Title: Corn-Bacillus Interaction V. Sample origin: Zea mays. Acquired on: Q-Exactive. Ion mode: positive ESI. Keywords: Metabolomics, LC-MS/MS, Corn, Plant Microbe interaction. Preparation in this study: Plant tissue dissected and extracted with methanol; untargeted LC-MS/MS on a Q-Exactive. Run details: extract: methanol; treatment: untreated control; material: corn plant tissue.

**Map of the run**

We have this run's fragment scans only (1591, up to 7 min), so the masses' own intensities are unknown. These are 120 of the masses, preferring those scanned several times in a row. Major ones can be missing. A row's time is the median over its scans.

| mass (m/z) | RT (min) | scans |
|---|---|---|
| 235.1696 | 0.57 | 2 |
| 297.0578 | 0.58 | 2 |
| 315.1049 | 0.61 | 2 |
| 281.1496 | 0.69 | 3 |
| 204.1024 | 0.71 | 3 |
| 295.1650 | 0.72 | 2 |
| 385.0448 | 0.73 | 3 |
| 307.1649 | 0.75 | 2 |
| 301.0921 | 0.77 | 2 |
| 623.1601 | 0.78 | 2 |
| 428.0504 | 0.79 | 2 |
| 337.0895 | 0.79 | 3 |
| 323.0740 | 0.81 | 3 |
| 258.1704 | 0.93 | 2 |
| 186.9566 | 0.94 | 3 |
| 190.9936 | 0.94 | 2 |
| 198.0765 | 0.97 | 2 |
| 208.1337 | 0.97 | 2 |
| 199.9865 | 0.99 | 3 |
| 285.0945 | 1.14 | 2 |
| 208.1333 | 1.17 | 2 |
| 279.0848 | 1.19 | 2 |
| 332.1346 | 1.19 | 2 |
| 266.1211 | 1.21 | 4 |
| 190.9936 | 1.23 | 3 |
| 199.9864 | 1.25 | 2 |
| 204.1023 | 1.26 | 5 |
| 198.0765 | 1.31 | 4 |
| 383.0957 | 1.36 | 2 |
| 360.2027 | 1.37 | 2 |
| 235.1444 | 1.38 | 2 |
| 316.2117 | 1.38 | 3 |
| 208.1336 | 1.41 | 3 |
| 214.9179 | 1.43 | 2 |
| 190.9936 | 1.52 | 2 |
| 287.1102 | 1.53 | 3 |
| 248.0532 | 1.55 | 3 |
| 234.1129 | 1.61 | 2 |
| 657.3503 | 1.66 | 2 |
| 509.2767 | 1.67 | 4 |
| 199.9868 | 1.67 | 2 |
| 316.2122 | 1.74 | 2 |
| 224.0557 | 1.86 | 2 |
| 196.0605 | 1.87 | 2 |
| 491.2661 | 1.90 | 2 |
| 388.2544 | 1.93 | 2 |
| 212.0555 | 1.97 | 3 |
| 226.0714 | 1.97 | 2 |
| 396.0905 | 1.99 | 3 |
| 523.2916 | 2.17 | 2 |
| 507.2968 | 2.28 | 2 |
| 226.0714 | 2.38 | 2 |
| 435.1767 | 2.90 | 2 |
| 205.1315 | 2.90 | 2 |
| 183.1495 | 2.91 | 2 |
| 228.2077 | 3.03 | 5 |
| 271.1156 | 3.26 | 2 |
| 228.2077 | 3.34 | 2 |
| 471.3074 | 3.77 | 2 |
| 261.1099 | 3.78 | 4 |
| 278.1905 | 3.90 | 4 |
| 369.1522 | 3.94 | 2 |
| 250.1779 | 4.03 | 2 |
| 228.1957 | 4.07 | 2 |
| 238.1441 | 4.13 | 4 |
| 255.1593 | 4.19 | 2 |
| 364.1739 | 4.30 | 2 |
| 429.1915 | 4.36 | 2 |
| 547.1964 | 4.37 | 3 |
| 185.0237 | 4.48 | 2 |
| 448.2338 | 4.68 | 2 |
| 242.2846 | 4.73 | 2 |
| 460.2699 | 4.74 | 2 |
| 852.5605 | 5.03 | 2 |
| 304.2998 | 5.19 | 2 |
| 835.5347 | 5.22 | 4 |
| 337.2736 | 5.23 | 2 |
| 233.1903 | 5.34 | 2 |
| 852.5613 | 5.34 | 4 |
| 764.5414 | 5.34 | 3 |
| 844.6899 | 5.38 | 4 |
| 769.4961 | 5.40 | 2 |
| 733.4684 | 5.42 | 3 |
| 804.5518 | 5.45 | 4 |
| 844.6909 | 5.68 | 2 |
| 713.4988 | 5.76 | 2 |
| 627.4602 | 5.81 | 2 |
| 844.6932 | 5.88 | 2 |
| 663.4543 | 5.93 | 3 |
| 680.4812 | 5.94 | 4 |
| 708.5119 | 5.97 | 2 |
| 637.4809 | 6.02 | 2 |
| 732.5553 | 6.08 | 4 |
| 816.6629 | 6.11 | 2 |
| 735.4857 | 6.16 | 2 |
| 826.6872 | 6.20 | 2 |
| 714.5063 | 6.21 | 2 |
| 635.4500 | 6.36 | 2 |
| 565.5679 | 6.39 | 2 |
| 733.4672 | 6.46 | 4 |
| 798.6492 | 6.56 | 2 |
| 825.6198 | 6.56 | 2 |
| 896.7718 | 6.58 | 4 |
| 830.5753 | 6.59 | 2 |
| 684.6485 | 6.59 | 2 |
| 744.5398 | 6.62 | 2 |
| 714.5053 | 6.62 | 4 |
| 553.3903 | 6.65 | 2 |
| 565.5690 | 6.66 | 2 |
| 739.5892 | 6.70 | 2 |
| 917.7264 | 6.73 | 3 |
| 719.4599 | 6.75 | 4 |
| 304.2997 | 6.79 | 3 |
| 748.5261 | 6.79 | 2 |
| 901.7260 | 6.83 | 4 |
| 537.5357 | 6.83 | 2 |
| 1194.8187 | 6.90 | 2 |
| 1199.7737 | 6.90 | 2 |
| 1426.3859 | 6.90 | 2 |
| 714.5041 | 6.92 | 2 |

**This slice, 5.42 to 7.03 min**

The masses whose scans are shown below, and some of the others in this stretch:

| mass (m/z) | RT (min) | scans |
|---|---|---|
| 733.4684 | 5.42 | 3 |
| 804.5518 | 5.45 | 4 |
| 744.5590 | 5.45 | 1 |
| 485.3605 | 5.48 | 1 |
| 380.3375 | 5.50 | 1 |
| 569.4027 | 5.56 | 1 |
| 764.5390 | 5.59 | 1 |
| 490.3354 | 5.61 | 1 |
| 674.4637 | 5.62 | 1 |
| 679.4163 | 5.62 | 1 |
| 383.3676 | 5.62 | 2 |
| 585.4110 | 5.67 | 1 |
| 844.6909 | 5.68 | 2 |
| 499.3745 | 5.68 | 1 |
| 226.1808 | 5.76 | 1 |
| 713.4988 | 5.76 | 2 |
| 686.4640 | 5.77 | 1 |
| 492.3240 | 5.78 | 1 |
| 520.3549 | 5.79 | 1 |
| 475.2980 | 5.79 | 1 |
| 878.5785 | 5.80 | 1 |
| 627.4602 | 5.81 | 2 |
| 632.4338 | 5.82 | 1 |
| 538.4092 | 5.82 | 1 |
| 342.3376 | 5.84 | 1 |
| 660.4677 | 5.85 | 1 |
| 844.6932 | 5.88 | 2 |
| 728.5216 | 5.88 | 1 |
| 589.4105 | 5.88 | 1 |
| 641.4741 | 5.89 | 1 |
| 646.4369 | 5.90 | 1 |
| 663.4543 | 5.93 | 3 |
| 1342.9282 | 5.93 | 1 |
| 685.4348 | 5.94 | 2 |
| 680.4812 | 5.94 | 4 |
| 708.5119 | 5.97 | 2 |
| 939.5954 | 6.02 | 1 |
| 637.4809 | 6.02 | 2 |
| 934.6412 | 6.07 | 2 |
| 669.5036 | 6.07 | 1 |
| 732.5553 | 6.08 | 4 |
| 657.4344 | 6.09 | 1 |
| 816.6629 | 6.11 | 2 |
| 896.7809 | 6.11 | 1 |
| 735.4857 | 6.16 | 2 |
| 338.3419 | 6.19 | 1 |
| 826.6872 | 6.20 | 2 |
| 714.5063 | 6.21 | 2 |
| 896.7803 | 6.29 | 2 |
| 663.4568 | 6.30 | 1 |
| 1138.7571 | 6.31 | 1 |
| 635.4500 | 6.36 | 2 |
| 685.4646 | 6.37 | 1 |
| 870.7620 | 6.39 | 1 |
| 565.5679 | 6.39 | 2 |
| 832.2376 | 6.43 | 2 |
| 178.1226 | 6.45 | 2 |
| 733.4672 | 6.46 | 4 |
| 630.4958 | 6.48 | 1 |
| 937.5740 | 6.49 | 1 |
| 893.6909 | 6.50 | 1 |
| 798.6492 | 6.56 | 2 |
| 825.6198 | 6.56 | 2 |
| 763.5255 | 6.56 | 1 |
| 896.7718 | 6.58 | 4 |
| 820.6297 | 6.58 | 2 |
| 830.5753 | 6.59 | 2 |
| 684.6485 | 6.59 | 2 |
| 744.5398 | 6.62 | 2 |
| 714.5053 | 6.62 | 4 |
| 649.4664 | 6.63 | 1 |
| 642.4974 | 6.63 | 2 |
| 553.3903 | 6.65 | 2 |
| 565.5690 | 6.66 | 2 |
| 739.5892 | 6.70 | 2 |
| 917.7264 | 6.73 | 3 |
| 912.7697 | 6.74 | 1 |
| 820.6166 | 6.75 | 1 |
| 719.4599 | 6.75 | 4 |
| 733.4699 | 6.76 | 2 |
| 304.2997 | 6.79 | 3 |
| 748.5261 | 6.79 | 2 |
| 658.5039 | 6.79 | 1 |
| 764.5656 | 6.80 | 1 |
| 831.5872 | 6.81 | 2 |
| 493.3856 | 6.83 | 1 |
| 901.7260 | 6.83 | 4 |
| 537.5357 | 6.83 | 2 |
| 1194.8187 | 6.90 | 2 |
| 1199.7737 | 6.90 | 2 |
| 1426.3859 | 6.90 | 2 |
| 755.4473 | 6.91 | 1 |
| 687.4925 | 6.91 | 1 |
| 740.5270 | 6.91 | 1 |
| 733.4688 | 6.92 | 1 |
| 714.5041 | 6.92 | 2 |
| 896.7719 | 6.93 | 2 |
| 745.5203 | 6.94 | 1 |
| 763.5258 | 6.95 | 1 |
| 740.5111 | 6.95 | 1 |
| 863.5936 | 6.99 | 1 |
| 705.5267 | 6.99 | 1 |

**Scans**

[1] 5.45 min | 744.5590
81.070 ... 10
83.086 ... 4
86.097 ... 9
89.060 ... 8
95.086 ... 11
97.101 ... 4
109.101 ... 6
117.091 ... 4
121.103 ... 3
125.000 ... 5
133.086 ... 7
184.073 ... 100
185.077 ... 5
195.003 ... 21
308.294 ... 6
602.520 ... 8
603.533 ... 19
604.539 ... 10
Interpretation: The ion is C41H79NO8P+.
Fragment ions: 81.070 C6H9+ | 83.086 C6H11+ | 86.097 C5H12N+ | 95.086 C7H11+ | 109.101 C8H13+ | 125.000 C2H6O4P+ | 184.073 C5H15NO4P+ | 308.294 C20H38NO+ | 603.533 C39H71O4+ (loss of C2H8NO4P)

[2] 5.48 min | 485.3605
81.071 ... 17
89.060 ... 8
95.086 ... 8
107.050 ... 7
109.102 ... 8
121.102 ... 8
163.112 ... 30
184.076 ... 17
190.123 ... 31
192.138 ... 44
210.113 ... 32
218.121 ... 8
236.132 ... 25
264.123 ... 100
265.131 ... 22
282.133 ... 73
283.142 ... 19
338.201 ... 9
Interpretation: Small ions: 163.112 C11H15O+, 107.050 C7H7O+, 95.086 C7H11+, 89.060 C4H9O2+, 81.071 C6H9+.

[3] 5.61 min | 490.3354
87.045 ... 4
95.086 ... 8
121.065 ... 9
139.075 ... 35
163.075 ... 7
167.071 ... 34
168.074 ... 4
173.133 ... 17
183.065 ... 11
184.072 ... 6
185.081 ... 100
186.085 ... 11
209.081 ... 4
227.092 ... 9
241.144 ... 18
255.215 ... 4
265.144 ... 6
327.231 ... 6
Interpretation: C25H48NO8+; most likely C25H44O8 as [M+NH4]+. No structure assigned.
Fragment ions: 95.086 C7H11+ | 121.065 C8H9O+ | 139.075 C8H11O2+ | 163.075 C10H11O2+ | 167.071 C9H11O3+ | 173.133 C13H17+ | 183.065 C9H11O4+ | 185.081 C9H13O4+ | 209.081 C11H13O4+ | 227.092 C11H15O5+ | 241.144 C13H21O4+ | 265.144 C15H21O4+ | 327.231 C22H31O2+

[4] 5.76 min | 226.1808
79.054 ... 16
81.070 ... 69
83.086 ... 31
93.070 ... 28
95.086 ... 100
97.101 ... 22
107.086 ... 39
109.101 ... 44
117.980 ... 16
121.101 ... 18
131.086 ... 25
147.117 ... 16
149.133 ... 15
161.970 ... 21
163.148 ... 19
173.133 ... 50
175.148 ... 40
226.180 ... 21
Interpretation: The ion is C13H24NO2+.
Fragment ions: 79.054 C6H7+ (loss of C7H17NO2) | 81.070 C6H9+ (loss of C7H15NO2) | 83.086 C6H11+ (loss of C7H13NO2) | 93.070 C7H9+ (loss of C6H15NO2) | 95.086 C7H11+ (loss of C6H13NO2) | 97.101 C7H13+ (loss of C6H11NO2) | 107.086 C8H11+ (loss of C5H13NO2) | 109.101 C8H13+ (loss of C5H11NO2) | 121.101 C9H13+ (loss of C4H11NO2) | 131.086 C10H11+ | 147.117 C11H15+ | 149.133 C11H17+ (loss of C2H7NO2) | 163.148 C12H19+ (loss of CH5NO2) | 173.133 C13H17+ (loss of 2 H2O + NH3) | 226.180 precursor

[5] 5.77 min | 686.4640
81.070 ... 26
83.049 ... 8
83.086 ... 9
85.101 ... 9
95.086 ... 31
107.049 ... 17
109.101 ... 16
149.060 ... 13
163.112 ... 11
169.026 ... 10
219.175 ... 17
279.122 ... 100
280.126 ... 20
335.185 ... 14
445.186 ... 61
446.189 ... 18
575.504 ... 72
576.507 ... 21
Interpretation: Ion formula probably C40H64NO8+.
Fragment ions: 81.070 C6H9+ | 83.049 C5H7O+ | 83.086 C6H11+ | 85.101 C6H13+ | 95.086 C7H11+ | 107.049 C7H7O+ | 109.101 C8H13+ | 149.060 C9H9O2+ | 163.112 C11H15O+ | 219.175 C15H23O+ | 279.122 C15H19O5+ | 335.185 C19H27O5+ | 445.186 C24H29O8+
Structure candidates for C40H60O8 [M+NH4]+, most likely first: 15% CC(C)(C)c1cc(CCC(=O)OCC2(COC(=O)CCc3cc(C(C)(C)C)c(O)c(C(C)(C)C)c3)COCOC2)cc(C(C)(C)C)c1O (in silico) | 85% not listed

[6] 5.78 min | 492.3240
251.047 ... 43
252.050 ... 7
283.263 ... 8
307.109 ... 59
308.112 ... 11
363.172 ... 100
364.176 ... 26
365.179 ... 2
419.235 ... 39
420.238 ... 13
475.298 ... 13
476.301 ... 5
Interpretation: [M+NH4]+ of C28H43O4P; best candidate, uncertain: bis(2,4-ditert-butylphenyl) hydrogen phosphate, CC(C)(C)c1ccc(OP(=O)(O)Oc2ccc(C(C)(C)C)cc2C(C)(C)C)c(C(C)(C)C)c1.
Fragment ions: 251.047 C12H12O4P+ | 307.109 C16H20O4P+ (loss of C12H27N) | 363.172 C20H28O4P+ (loss of C8H19N) | 419.235 C24H36O4P+ (loss of C4H11N) | 475.298 C28H44O4P+ (loss of NH3)
Structure candidates for C28H43O4P [M+NH4]+, most likely first: 64% bis(2,4-ditert-butylphenyl) hydrogen phosphate, CC(C)(C)c1ccc(OP(=O)(O)Oc2ccc(C(C)(C)C)cc2C(C)(C)C)c(C(C)(C)C)c1 | 4% bis(2,6-ditert-butylphenyl) hydrogen phosphate, CC(C)(C)c1cccc(C(C)(C)C)c1OP(=O)(O)Oc1c(C(C)(C)C)cccc1C(C)(C)C | 3% bis(3,5-ditert-butylphenyl) hydrogen phosphate, CC(C)(C)c1cc(OP(=O)(O)Oc2cc(C(C)(C)C)cc(C(C)(C)C)c2)cc(C(C)(C)C)c1 | 29% not listed

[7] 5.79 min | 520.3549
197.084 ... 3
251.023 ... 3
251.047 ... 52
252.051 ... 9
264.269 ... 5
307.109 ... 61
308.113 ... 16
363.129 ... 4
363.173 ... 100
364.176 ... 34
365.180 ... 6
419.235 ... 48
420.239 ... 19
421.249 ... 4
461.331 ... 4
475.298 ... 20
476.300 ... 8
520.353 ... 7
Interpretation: [M+NH4]+ of C30H47O4P; best candidate, uncertain: bis(2,4-ditert-butylphenyl) ethyl phosphate, CCOP(=O)(Oc1ccc(C(C)(C)C)cc1C(C)(C)C)Oc1ccc(C(C)(C)C)cc1C(C)(C)C.
Fragment ions: 251.047 C12H12O4P+ | 264.269 C18H34N+ | 307.109 C16H20O4P+ | 363.173 C20H28O4P+ (loss of C10H23N) | 419.235 C24H36O4P+ (loss of C6H15N) | 421.249 C24H38O4P+ (loss of C6H13N) | 475.298 C28H44O4P+ (loss of C2H7N) | 520.353 precursor
Structure candidates for C30H47O4P [M+NH4]+, most likely first: 67% bis(2,4-ditert-butylphenyl) ethyl phosphate, CCOP(=O)(Oc1ccc(C(C)(C)C)cc1C(C)(C)C)Oc1ccc(C(C)(C)C)cc1C(C)(C)C | 33% not listed

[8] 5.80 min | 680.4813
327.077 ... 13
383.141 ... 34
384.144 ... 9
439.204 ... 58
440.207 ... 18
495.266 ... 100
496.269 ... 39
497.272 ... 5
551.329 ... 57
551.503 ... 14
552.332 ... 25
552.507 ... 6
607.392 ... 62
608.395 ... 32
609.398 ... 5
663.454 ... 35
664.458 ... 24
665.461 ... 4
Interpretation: Likely Tris(2,4-di-tert-butylphenyl)phosphate, CC(C)(C)c1ccc(OP(=O)(Oc2ccc(C(C)(C)C)cc2C(C)(C)C)Oc2ccc(C(C)(C)C)cc2C(C)(C)C)c(C(C)(C)C)c1 (C42H63O4P, [M+NH4]+).
Fragment ions: 327.077 C18H16O4P+ | 383.141 C22H24O4P+ | 439.204 C26H32O4P+ | 495.266 C30H40O4P+ (loss of C12H27N) | 551.329 C34H48O4P+ (loss of C8H19N) | 607.392 C38H56O4P+ (loss of C4H11N) | 663.454 C42H64O4P+ (loss of NH3)
Structure candidates for C42H63O4P [M+NH4]+, most likely first: 84% Tris(2,4-di-tert-butylphenyl)phosphate, CC(C)(C)c1ccc(OP(=O)(Oc2ccc(C(C)(C)C)cc2C(C)(C)C)Oc2ccc(C(C)(C)C)cc2C(C)(C)C)c(C(C)(C)C)c1 | 16% not listed

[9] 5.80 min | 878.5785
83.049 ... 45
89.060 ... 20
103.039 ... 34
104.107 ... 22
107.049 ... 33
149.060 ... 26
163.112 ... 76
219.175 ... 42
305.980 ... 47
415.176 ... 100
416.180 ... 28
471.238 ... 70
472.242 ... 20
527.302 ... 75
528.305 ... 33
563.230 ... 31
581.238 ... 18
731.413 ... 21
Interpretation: Ion formula probably C52H80NO10+. This scan alone may not settle the call.
Fragment ions: 83.049 C5H7O+ | 103.039 C4H7O3+ | 107.049 C7H7O+ | 149.060 C9H9O2+ | 163.112 C11H15O+ | 219.175 C15H23O+ | 415.176 C23H27O7+ | 471.238 C27H35O7+ | 527.302 C31H43O7+ | 581.238 C32H37O10+

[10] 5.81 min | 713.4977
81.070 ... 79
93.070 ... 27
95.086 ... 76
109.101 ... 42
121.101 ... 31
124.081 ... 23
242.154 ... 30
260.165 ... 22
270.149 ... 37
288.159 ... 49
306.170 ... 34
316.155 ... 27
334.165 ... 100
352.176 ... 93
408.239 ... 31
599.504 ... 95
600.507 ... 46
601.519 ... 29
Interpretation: Small ions: 121.101 C9H13+, 109.101 C8H13+, 95.086 C7H11+, 93.070 C7H9+, 81.070 C6H9+.

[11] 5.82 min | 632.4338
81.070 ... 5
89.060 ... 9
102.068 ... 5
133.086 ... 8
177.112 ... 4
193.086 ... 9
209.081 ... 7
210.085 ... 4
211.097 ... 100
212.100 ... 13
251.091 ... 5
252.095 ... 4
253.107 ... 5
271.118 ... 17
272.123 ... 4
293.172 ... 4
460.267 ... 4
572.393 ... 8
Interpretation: Small ions: 133.086 C6H13O3+, 89.060 C4H9O2+.

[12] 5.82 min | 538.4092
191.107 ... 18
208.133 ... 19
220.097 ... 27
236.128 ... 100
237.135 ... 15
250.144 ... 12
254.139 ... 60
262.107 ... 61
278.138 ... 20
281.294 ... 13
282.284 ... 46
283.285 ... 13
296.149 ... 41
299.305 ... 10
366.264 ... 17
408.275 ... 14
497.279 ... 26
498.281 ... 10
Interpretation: Ion formula probably C31H56NO6+. This scan alone may not settle the call.
Fragment ions: 191.107 C12H15O2+ | 208.133 C12H18NO2+ | 220.097 C12H14NO3+ | 236.128 C13H18NO3+ | 237.135 C13H19NO3+• | 250.144 C14H20NO3+ | 254.139 C13H20NO4+ | 262.107 C14H16NO4+ | 278.138 C15H20NO4+ | 296.149 C15H22NO5+ | 366.264 C21H36NO4+ (loss of C10H20O2) | 408.275 C23H38NO5+ (loss of C8H18O)

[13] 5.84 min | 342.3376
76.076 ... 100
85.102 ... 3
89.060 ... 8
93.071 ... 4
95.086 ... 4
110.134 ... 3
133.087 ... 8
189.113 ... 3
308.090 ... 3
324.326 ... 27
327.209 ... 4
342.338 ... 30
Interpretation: [M+H]+ of C21H43NO2; a weak lead is NAE 19:0, CCCCCCCCCCCCCCCCCCC(=O)NCCO or something close to it. Class: Fatty Acyls.
Fragment ions: 76.076 C3H10NO+ | 324.326 C21H42NO+ (loss of H2O) | 342.338 precursor

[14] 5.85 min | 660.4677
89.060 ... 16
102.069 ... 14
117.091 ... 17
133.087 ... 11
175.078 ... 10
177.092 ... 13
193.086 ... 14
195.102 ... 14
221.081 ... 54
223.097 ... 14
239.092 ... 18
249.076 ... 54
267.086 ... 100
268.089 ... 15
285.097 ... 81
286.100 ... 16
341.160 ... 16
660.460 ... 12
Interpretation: Small ions: 117.091 C6H13O2+, 89.060 C4H9O2+.

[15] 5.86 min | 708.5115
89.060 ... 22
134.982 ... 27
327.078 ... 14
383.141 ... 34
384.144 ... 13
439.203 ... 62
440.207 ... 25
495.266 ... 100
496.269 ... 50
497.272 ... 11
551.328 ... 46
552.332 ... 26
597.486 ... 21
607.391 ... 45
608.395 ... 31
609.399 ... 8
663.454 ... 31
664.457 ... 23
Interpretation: Neutral losses: C2H7N to 663.454. Small ions: 89.060 C4H9O2+. Formula candidates: C37H76NO7P2+, score 0.19.

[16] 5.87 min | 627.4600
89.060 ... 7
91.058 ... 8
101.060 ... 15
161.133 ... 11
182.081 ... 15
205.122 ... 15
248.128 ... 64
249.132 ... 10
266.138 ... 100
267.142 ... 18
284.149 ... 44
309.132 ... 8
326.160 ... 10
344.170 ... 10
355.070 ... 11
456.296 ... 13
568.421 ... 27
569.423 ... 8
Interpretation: Ion formula probably C34H63N2O8+. This scan alone may not settle the call.
Fragment ions: 101.060 C5H9O2+ | 161.133 C12H17+ | 182.081 C9H12NO3+ | 205.122 C13H17O2+ | 248.128 C14H18NO3+ | 266.138 C14H20NO4+ | 284.149 C14H22NO5+ | 326.160 C16H24NO6+ | 344.170 C16H26NO7+ | 456.296 C24H42NO7+ (loss of C10H21NO) | 568.421 C32H58NO7+ (loss of C2H5NO)

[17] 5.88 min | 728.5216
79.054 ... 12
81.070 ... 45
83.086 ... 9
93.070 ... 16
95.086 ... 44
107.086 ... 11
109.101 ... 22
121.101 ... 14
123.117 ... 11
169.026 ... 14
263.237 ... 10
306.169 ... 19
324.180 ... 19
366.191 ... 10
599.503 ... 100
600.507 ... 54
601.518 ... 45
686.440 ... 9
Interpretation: [M+NH4]+ of C40H71O8P; probably CCCCCC=CCC=CCCCCCCCC(=O)OCC(COP(=O)(O)OC)OC(=O)CCCCCCCC=CCC=CCCCCC or a near isomer.
Fragment ions: 79.054 C6H7+ | 81.070 C6H9+ | 83.086 C6H11+ | 93.070 C7H9+ | 95.086 C7H11+ | 107.086 C8H11+ | 109.101 C8H13+ | 121.101 C9H13+ | 123.117 C9H15+ | 169.026 C4H10O5P+ | 263.237 C18H31O+ | 306.169 C17H24NO4+ | 324.180 C17H26NO5+ | 599.503 C39H67O4+ | 601.518 C39H69O4+ (loss of CH6NO4P)

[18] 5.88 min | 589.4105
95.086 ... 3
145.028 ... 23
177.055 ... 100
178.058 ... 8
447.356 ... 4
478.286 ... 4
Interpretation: C35H57O7+; most likely C35H56O7 as [M+H]+. No structure assigned.
Fragment ions: 145.028 C9H5O2+ | 177.055 C10H9O3+
Structure candidates for C35H56O7 [M+H]+, most likely first: 40% COc1cc(C=CC(=O)OCC2COC(=O)CCCCCCCCCCCCCCCCCCCCCO2)ccc1O | 60% not listed

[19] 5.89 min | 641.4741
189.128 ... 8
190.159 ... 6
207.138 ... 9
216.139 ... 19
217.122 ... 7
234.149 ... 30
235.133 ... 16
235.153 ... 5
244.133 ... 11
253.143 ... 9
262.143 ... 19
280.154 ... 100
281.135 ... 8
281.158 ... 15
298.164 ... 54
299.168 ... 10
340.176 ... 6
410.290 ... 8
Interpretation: Ion formula probably C35H65N2O8+.
Fragment ions: 189.128 C13H17O+ | 190.159 C13H20N+ | 207.138 C13H19O2+ | 216.139 C14H18NO+ | 217.122 C14H17O2+ | 234.149 C14H20NO2+ | 235.133 C14H19O3+ | 244.133 C15H18NO2+ | 253.143 C14H21O4+ | 262.143 C15H20NO3+ | 280.154 C15H22NO4+ | 281.135 C10H21N2O7+ | 298.164 C15H24NO5+ | 340.176 C17H26NO6+ | 410.290 C23H40NO5+

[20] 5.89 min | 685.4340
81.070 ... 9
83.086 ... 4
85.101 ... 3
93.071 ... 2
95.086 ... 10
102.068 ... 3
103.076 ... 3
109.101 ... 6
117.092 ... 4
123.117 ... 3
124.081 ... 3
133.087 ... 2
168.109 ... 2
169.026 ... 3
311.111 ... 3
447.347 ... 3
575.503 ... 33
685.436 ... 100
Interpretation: Elutes with scan 8, and the two masses fit one molecule, C42H63O4P, as [M+NH4]+ there and [M+Na]+ here. That would make the ion C42H63NaO4P+.

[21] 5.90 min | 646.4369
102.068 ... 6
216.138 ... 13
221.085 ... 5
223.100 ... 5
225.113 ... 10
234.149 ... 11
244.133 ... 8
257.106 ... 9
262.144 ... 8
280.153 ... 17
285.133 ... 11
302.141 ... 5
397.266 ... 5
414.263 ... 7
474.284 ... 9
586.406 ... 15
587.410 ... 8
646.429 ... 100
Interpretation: Unassigned.

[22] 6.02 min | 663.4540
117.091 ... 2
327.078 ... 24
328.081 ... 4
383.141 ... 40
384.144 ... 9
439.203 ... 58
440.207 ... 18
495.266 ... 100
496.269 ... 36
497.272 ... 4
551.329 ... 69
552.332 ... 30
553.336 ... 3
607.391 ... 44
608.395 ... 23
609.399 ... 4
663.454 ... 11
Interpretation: This mass peaks at the same time as that of scan 8, and the two masses fit one molecule, C42H63O4P, as [M+NH4]+ there and [M+H]+ here. Tris(2,4-di-tert-butylphenyl)phosphate, C42H63O4P, [M+H]+, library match (level 2). SMILES CC(C)(C)c1ccc(OP(=O)(Oc2ccc(C(C)(C)C)cc2C(C)(C)C)Oc2ccc(C(C)(C)C)cc2C(C)(C)C)c(C(C)(C)C)c1.
Fragment ions: 327.078 C18H16O4P+ | 383.141 C22H24O4P+ | 439.203 C26H32O4P+ | 495.266 C30H40O4P+ (loss of C12H24) | 551.329 C34H48O4P+ (loss of C8H16) | 607.391 C38H56O4P+ (loss of C4H8) | 663.454 precursor

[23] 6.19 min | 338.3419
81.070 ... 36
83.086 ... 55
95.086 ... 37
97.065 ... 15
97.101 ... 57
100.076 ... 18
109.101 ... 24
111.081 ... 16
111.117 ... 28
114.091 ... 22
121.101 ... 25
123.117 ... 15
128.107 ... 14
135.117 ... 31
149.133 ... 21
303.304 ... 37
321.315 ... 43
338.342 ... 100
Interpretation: C22H44NO+; most likely C22H43NO as [M+H]+. No structure assigned.
Fragment ions: 81.070 C6H9+ | 83.086 C6H11+ | 95.086 C7H11+ | 97.065 C6H9O+ | 97.101 C7H13+ | 100.076 C5H10NO+ | 109.101 C8H13+ | 111.081 C7H11O+ | 111.117 C8H15+ | 114.091 C6H12NO+ | 121.101 C9H13+ | 123.117 C9H15+ | 128.107 C7H14NO+ | 135.117 C10H15+ | 149.133 C11H17+ | 303.304 C22H39+ (loss of H2O + NH3) | 321.315 C22H41O+ (loss of NH3) | 338.342 precursor

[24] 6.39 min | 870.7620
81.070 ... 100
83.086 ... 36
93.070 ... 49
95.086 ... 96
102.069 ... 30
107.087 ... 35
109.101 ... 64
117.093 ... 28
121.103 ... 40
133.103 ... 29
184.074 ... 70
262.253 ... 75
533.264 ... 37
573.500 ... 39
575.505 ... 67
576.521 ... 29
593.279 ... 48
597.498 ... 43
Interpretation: Small ions: 109.101 C8H13+, 95.086 C7H11+, 93.070 C7H9+, 83.086 C6H11+, 81.070 C6H9+.

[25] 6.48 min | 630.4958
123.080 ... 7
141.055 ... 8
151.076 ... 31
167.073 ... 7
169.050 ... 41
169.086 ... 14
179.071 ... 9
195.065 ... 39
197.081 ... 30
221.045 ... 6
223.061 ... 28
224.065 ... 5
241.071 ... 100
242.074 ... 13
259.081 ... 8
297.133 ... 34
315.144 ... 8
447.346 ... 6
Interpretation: C35H68NO8+; most likely C35H64O8 as [M+NH4]+. No structure assigned.
Fragment ions: 123.080 C8H11O+ | 141.055 C7H9O3+ | 151.076 C9H11O2+ | 169.050 C8H9O4+ | 169.086 C9H13O3+ | 179.071 C10H11O3+ | 195.065 C10H11O4+ | 197.081 C10H13O4+ | 221.045 C11H9O5+ | 223.061 C11H11O5+ | 241.071 C11H13O6+ | 259.081 C11H15O7+ | 297.133 C15H21O6+ | 315.144 C15H23O7+

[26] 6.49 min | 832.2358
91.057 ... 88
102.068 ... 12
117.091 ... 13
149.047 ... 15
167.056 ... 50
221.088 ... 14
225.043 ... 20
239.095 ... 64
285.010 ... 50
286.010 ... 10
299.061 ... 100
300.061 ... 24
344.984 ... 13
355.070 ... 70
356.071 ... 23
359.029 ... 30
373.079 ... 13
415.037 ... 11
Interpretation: Likely siloxane background ion.

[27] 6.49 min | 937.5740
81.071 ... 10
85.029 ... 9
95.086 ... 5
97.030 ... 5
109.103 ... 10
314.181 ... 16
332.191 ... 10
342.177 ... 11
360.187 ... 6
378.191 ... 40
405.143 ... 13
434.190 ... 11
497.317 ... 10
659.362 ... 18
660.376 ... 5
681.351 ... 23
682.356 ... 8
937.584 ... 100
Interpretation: Ion formula probably C49H87NaO13P+. This scan alone may not settle the call.
Fragment ions: 81.071 C6H9+ | 85.029 C4H5O2+ | 95.086 C7H11+ | 660.376 C35H58NaO8P+• | 937.584 precursor

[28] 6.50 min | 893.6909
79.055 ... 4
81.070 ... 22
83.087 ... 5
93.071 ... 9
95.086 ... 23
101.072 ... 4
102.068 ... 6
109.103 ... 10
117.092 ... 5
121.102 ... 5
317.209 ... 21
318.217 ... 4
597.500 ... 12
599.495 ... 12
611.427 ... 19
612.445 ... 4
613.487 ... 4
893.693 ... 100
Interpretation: Small ions: 121.102 C9H13+, 117.092 C6H13O2+, 95.086 C7H11+, 81.070 C6H9+, 79.055 C6H7+.

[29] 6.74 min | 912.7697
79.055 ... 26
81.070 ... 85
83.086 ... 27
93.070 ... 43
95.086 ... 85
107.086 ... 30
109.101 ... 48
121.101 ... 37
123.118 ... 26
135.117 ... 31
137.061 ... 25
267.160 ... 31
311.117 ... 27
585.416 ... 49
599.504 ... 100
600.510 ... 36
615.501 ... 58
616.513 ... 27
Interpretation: The ion is C57H102NO7+. Class: Glycerolipids.
Fragment ions: 79.055 C6H7+ | 81.070 C6H9+ | 83.086 C6H11+ | 93.070 C7H9+ | 95.086 C7H11+ | 107.086 C8H11+ | 109.101 C8H13+ | 121.101 C9H13+ | 135.117 C10H15+ | 267.160 C15H23O4+ | 585.416 C36H57O6+ | 599.504 C39H67O4+ | 615.501 C39H67O5+ | 616.513 C35H70NO7+

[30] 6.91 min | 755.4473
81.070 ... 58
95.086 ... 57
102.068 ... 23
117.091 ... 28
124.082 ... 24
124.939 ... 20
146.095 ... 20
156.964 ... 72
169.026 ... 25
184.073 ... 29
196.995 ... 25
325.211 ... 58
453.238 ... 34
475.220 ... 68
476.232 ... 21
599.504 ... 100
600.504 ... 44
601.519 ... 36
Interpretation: Small ions: 95.086 C7H11+, 81.070 C6H9+.

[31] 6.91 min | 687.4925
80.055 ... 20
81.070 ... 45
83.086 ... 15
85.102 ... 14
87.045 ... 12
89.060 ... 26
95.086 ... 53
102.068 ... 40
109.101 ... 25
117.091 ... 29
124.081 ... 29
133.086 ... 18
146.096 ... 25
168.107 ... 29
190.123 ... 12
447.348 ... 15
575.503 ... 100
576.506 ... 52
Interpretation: C38H72O8P+; most likely C38H71O8P as [M+H]+. No structure assigned.
Fragment ions: 81.070 C6H9+ | 83.086 C6H11+ | 85.102 C6H13+ | 87.045 C4H7O2+ | 95.086 C7H11+ | 109.101 C8H13+ | 117.091 C6H13O2+ | 447.348 C28H47O4+ | 575.503 C37H67O4+ (loss of CH5O4P)
Structure candidates for C38H71O8P [M+H]+, most likely first: 21% CCCCCC=CCC=CCCCCCCCC(=O)OC(COC(=O)CCCCCCCCCCCCCCC)COP(=O)(O)OC | 5% CCCCCCCC=CCCCCCCCC(=O)OCC(COP(=O)(O)OC)OC(=O)CCCCCCCC=CCCCCCCC | 74% not listed

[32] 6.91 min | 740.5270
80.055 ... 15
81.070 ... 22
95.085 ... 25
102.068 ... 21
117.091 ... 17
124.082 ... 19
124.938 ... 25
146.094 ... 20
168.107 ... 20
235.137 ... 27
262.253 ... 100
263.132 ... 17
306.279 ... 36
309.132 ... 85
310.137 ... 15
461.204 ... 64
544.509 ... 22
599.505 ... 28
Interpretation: C41H75NO8P+; most likely C41H74NO8P as [M+H]+. No structure assigned. This scan alone may not settle the call.
Fragment ions: 81.070 C6H9+ | 95.085 C7H11+ | 117.091 C6H13O2+ | 235.137 C17H17N+• | 262.253 C18H32N+ | 263.132 C18H17NO+• | 306.279 C20H36NO+ | 544.509 C36H66NO2+ (loss of C5H9O6P) | 599.505 C39H67O4+ (loss of C2H8NO4P)
Structure candidates for C41H74NO8P [M+H]+, most likely first: 29% LNAPE 18:2/N-18:2, CCCCCC=CCC=CCCCCCCCC(=O)NCCOP(=O)(O)OCC(O)COC(=O)CCCCCCCC=CCC=CCCCCC | 71% not listed

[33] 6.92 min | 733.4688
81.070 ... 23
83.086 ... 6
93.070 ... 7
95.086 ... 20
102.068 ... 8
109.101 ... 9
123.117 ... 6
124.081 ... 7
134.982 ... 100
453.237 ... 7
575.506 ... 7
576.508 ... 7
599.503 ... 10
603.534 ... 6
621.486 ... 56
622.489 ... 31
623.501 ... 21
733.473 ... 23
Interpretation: Small ions: 123.117 C9H15+, 109.101 C8H13+, 95.086 C7H11+, 93.070 C7H9+, 83.086 C6H11+, 81.070 C6H9+.

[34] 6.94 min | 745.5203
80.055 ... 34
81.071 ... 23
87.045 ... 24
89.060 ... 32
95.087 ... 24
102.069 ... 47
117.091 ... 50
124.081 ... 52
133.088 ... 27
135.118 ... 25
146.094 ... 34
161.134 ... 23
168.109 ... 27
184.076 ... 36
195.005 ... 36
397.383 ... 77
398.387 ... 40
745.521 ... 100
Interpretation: Small ions: 89.060 C4H9O2+, 87.045 C4H7O2+, 81.071 C6H9+.

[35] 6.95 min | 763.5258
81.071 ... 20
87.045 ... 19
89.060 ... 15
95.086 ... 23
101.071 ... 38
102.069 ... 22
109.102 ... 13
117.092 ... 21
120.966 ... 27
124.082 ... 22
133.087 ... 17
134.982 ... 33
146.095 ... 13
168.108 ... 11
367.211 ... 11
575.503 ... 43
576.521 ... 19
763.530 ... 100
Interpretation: The ion is C42H77NaO8P+. Another ion of the same compound would help confirm this.

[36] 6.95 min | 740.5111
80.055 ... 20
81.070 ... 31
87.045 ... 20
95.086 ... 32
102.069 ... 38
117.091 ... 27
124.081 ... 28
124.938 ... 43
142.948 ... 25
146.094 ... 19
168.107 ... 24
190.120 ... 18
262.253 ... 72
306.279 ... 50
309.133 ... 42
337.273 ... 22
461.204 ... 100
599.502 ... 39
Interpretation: Small ions: 95.086 C7H11+, 81.070 C6H9+.

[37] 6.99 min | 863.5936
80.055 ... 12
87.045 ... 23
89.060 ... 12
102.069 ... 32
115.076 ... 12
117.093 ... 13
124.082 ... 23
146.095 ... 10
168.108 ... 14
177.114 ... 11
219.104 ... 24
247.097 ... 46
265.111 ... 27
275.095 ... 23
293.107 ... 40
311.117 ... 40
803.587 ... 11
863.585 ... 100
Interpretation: Small ions: 115.076 C6H11O2+, 89.060 C4H9O2+, 87.045 C4H7O2+.

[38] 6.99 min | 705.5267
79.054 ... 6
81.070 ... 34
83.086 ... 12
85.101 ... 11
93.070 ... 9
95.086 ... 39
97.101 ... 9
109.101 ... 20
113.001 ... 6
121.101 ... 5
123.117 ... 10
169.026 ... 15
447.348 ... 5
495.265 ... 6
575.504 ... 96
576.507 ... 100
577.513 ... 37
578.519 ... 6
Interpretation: The ion is C38H75NO8P+. What was isolated is the M+1 isotope of that ion.

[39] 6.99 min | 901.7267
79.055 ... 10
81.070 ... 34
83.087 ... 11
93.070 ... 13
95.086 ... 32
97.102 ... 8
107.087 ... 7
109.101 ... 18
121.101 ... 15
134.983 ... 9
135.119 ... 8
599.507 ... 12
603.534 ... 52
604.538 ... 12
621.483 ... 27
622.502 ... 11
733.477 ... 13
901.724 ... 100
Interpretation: Ion formula probably C59H97O6+. This scan alone may not settle the call.
Fragment ions: 79.055 C6H7+ | 81.070 C6H9+ | 93.070 C7H9+ | 95.086 C7H11+ | 97.102 C7H13+ | 109.101 C8H13+ | 121.101 C9H13+ | 599.507 C39H67O4+ | 603.534 C39H71O4+ | 901.724 precursor

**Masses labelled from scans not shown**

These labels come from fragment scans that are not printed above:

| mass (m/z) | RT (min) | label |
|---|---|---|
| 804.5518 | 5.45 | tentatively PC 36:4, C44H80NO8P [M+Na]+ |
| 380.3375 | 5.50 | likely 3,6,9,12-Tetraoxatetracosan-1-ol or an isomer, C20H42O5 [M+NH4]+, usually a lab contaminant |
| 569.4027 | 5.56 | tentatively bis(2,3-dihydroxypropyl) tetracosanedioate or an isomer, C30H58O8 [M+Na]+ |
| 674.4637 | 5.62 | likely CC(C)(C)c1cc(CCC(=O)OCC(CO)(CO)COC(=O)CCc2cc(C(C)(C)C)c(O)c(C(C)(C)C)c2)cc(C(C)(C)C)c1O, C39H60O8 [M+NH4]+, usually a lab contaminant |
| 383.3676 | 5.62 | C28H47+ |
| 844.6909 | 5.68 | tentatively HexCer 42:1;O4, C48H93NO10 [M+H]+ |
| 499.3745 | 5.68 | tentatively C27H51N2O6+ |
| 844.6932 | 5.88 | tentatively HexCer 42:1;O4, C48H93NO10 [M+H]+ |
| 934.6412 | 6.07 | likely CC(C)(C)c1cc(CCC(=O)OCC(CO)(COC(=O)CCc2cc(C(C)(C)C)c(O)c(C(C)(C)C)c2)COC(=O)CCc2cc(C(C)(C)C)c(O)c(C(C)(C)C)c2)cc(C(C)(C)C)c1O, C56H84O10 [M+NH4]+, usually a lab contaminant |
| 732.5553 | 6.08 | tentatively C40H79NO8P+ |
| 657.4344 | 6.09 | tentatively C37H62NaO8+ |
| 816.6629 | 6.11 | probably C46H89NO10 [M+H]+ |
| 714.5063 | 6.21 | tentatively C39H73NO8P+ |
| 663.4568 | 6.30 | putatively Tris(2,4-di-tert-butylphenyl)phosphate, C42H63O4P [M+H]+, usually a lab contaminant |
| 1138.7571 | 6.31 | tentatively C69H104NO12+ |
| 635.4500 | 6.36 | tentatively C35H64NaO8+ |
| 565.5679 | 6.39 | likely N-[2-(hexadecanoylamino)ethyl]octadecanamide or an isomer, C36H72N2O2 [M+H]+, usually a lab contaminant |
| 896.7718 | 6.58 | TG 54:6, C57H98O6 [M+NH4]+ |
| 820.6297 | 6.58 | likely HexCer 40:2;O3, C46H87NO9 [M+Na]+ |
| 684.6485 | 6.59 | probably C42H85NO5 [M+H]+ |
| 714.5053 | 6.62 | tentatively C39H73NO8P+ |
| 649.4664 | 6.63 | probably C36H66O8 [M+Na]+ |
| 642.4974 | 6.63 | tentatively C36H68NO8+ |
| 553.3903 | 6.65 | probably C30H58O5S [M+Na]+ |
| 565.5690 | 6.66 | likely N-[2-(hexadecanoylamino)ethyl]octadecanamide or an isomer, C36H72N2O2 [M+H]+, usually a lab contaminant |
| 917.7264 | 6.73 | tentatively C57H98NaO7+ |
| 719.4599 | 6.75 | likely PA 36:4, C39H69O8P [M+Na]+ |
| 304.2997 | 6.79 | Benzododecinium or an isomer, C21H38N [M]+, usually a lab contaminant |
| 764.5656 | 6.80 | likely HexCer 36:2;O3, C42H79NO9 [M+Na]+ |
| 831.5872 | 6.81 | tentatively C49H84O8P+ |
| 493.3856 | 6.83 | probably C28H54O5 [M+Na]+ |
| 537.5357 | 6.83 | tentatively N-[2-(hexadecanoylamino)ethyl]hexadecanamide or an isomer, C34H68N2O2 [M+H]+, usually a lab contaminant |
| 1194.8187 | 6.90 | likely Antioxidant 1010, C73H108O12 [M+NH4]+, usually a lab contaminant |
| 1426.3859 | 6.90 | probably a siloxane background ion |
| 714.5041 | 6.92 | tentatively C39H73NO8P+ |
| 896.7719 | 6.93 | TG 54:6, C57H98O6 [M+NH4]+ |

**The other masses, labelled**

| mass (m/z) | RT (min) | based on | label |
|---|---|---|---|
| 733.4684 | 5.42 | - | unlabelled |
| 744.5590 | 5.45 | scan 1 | C41H79NO8P+ |
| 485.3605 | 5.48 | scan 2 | unlabelled |
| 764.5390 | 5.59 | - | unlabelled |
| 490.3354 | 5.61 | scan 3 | probably C25H44O8 [M+NH4]+ |
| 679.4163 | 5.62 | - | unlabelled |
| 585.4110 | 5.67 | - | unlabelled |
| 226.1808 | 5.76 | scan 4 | C13H24NO2+ |
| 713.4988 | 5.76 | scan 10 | unlabelled |
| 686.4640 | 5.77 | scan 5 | tentatively C40H64NO8+ |
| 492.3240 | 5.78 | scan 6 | tentatively bis(2,4-ditert-butylphenyl) hydrogen phosphate, C28H43O4P [M+NH4]+, usually a lab contaminant |
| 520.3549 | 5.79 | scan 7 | tentatively bis(2,4-ditert-butylphenyl) ethyl phosphate, C30H47O4P [M+NH4]+, usually a lab contaminant |
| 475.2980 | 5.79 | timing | probably [M+H]+ of the molecule that gives 492.3240 (C28H43O4P), usually a lab contaminant |
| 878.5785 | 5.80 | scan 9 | tentatively C52H80NO10+ |
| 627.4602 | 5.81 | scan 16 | tentatively C34H63N2O8+ |
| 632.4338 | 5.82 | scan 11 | unlabelled |
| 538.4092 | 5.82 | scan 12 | tentatively C31H56NO6+ |
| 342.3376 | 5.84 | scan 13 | tentatively NAE 19:0 or an isomer, C21H43NO2 [M+H]+ |
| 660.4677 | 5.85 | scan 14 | unlabelled |
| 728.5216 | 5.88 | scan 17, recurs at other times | likely CCCCCC=CCC=CCCCCCCCC(=O)OCC(COP(=O)(O)OC)OC(=O)CCCCCCCC=CCC=CCCCCC or an isomer, C40H71O8P [M+NH4]+ (perhaps background, or a peak's tail) |
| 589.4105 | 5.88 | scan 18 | probably C35H56O7 [M+H]+ |
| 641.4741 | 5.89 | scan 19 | tentatively C35H65N2O8+ |
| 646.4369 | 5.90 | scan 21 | unlabelled |
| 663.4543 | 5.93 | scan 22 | putatively Tris(2,4-di-tert-butylphenyl)phosphate, C42H63O4P [M+H]+, usually a lab contaminant |
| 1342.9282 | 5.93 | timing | probably [2M+NH4]+ of the molecule that gives 663.4543 (putatively Tris(2,4-di-tert-butylphenyl)phosphate), usually a lab contaminant |
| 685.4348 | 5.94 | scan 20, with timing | probably [M+Na]+ of the molecule that gives 663.4543 (putatively Tris(2,4-di-tert-butylphenyl)phosphate), usually a lab contaminant |
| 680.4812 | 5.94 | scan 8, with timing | probably [M+NH4]+ of the molecule that gives 663.4543 (putatively Tris(2,4-di-tert-butylphenyl)phosphate), usually a lab contaminant |
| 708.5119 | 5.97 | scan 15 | unlabelled |
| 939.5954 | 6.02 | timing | probably [M+Na]+ of the molecule that gives 934.6412 (C56H84O10), usually a lab contaminant |
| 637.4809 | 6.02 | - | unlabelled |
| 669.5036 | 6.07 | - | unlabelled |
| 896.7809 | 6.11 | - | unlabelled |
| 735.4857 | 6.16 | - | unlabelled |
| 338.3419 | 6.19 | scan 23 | probably C22H43NO [M+H]+ |
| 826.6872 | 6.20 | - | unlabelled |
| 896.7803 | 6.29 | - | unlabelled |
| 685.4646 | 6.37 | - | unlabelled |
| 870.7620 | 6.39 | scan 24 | unlabelled |
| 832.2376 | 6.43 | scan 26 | probably a siloxane background ion |
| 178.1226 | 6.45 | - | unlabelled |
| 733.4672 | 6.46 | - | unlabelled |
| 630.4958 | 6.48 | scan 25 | probably C35H64O8 [M+NH4]+ |
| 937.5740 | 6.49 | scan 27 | tentatively C49H87NaO13P+ |
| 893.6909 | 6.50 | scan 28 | unlabelled |
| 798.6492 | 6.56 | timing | probably [M+H]+ of the molecule that gives 820.6297 (likely HexCer 40:2;O3) |
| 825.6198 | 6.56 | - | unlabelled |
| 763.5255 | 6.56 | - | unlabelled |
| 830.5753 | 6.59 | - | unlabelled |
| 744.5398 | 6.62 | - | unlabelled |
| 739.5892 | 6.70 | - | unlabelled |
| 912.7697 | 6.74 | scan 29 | C57H102NO7+ |
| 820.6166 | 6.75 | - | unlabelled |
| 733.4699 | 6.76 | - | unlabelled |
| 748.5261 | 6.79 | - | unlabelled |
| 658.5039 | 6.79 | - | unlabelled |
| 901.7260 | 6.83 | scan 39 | tentatively C59H97O6+ |
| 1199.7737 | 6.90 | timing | probably [M+Na]+ of the molecule that gives 1194.8187 (likely Antioxidant 1010), usually a lab contaminant |
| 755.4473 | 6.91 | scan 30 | unlabelled |
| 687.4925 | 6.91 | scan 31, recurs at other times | probably C38H71O8P [M+H]+ (perhaps background, or a peak's tail) |
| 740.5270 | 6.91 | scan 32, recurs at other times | probably C41H74NO8P [M+H]+ (perhaps background, or a peak's tail) |
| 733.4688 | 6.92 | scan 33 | unlabelled |
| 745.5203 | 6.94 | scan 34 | unlabelled |
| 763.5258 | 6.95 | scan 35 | probably C42H77NaO8P+ |
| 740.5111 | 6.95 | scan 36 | unlabelled |
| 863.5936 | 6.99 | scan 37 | unlabelled |
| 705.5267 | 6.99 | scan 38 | perhaps an isotope peak of C38H75NO8P+ |

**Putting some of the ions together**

- At 5.78 min, 2 masses probably come from one molecule, tentatively bis(2,4-ditert-butylphenyl) hydrogen phosphate (C28H43O4P), usually a lab contaminant: 492.3240 [M+NH4]+ and 475.2980 [M+H]+.
- At 5.93 min, 4 masses probably come from one molecule, putatively Tris(2,4-di-tert-butylphenyl)phosphate (C42H63O4P), usually a lab contaminant: 663.4543 [M+H]+, 685.4348 [M+Na]+, 680.4812 [M+NH4]+ and 1342.9282 [2M+NH4]+.
- At 6.07 min, 2 masses probably come from one molecule, likely CC(C)(C)c1cc(CCC(=O)OCC(CO)(COC(=O)CCc2cc(C(C)(C)C)c(O)c(C(C)(C)C)c2)COC(=O)CCc2cc(C(C)(C)C)c(O)c(C(C)(C)C)c2)cc(C(C)(C)C)c1O (C56H84O10), usually a lab contaminant: 934.6412 [M+NH4]+ and 939.5954 [M+Na]+.
- At 6.58 min, 2 masses probably come from one molecule, likely HexCer 40:2;O3 (C46H87NO9): 820.6297 [M+Na]+ and 798.6492 [M+H]+.
- At 6.90 min, 2 masses probably come from one molecule, likely Antioxidant 1010 (C73H108O12), usually a lab contaminant: 1194.8187 [M+NH4]+ and 1199.7737 [M+Na]+.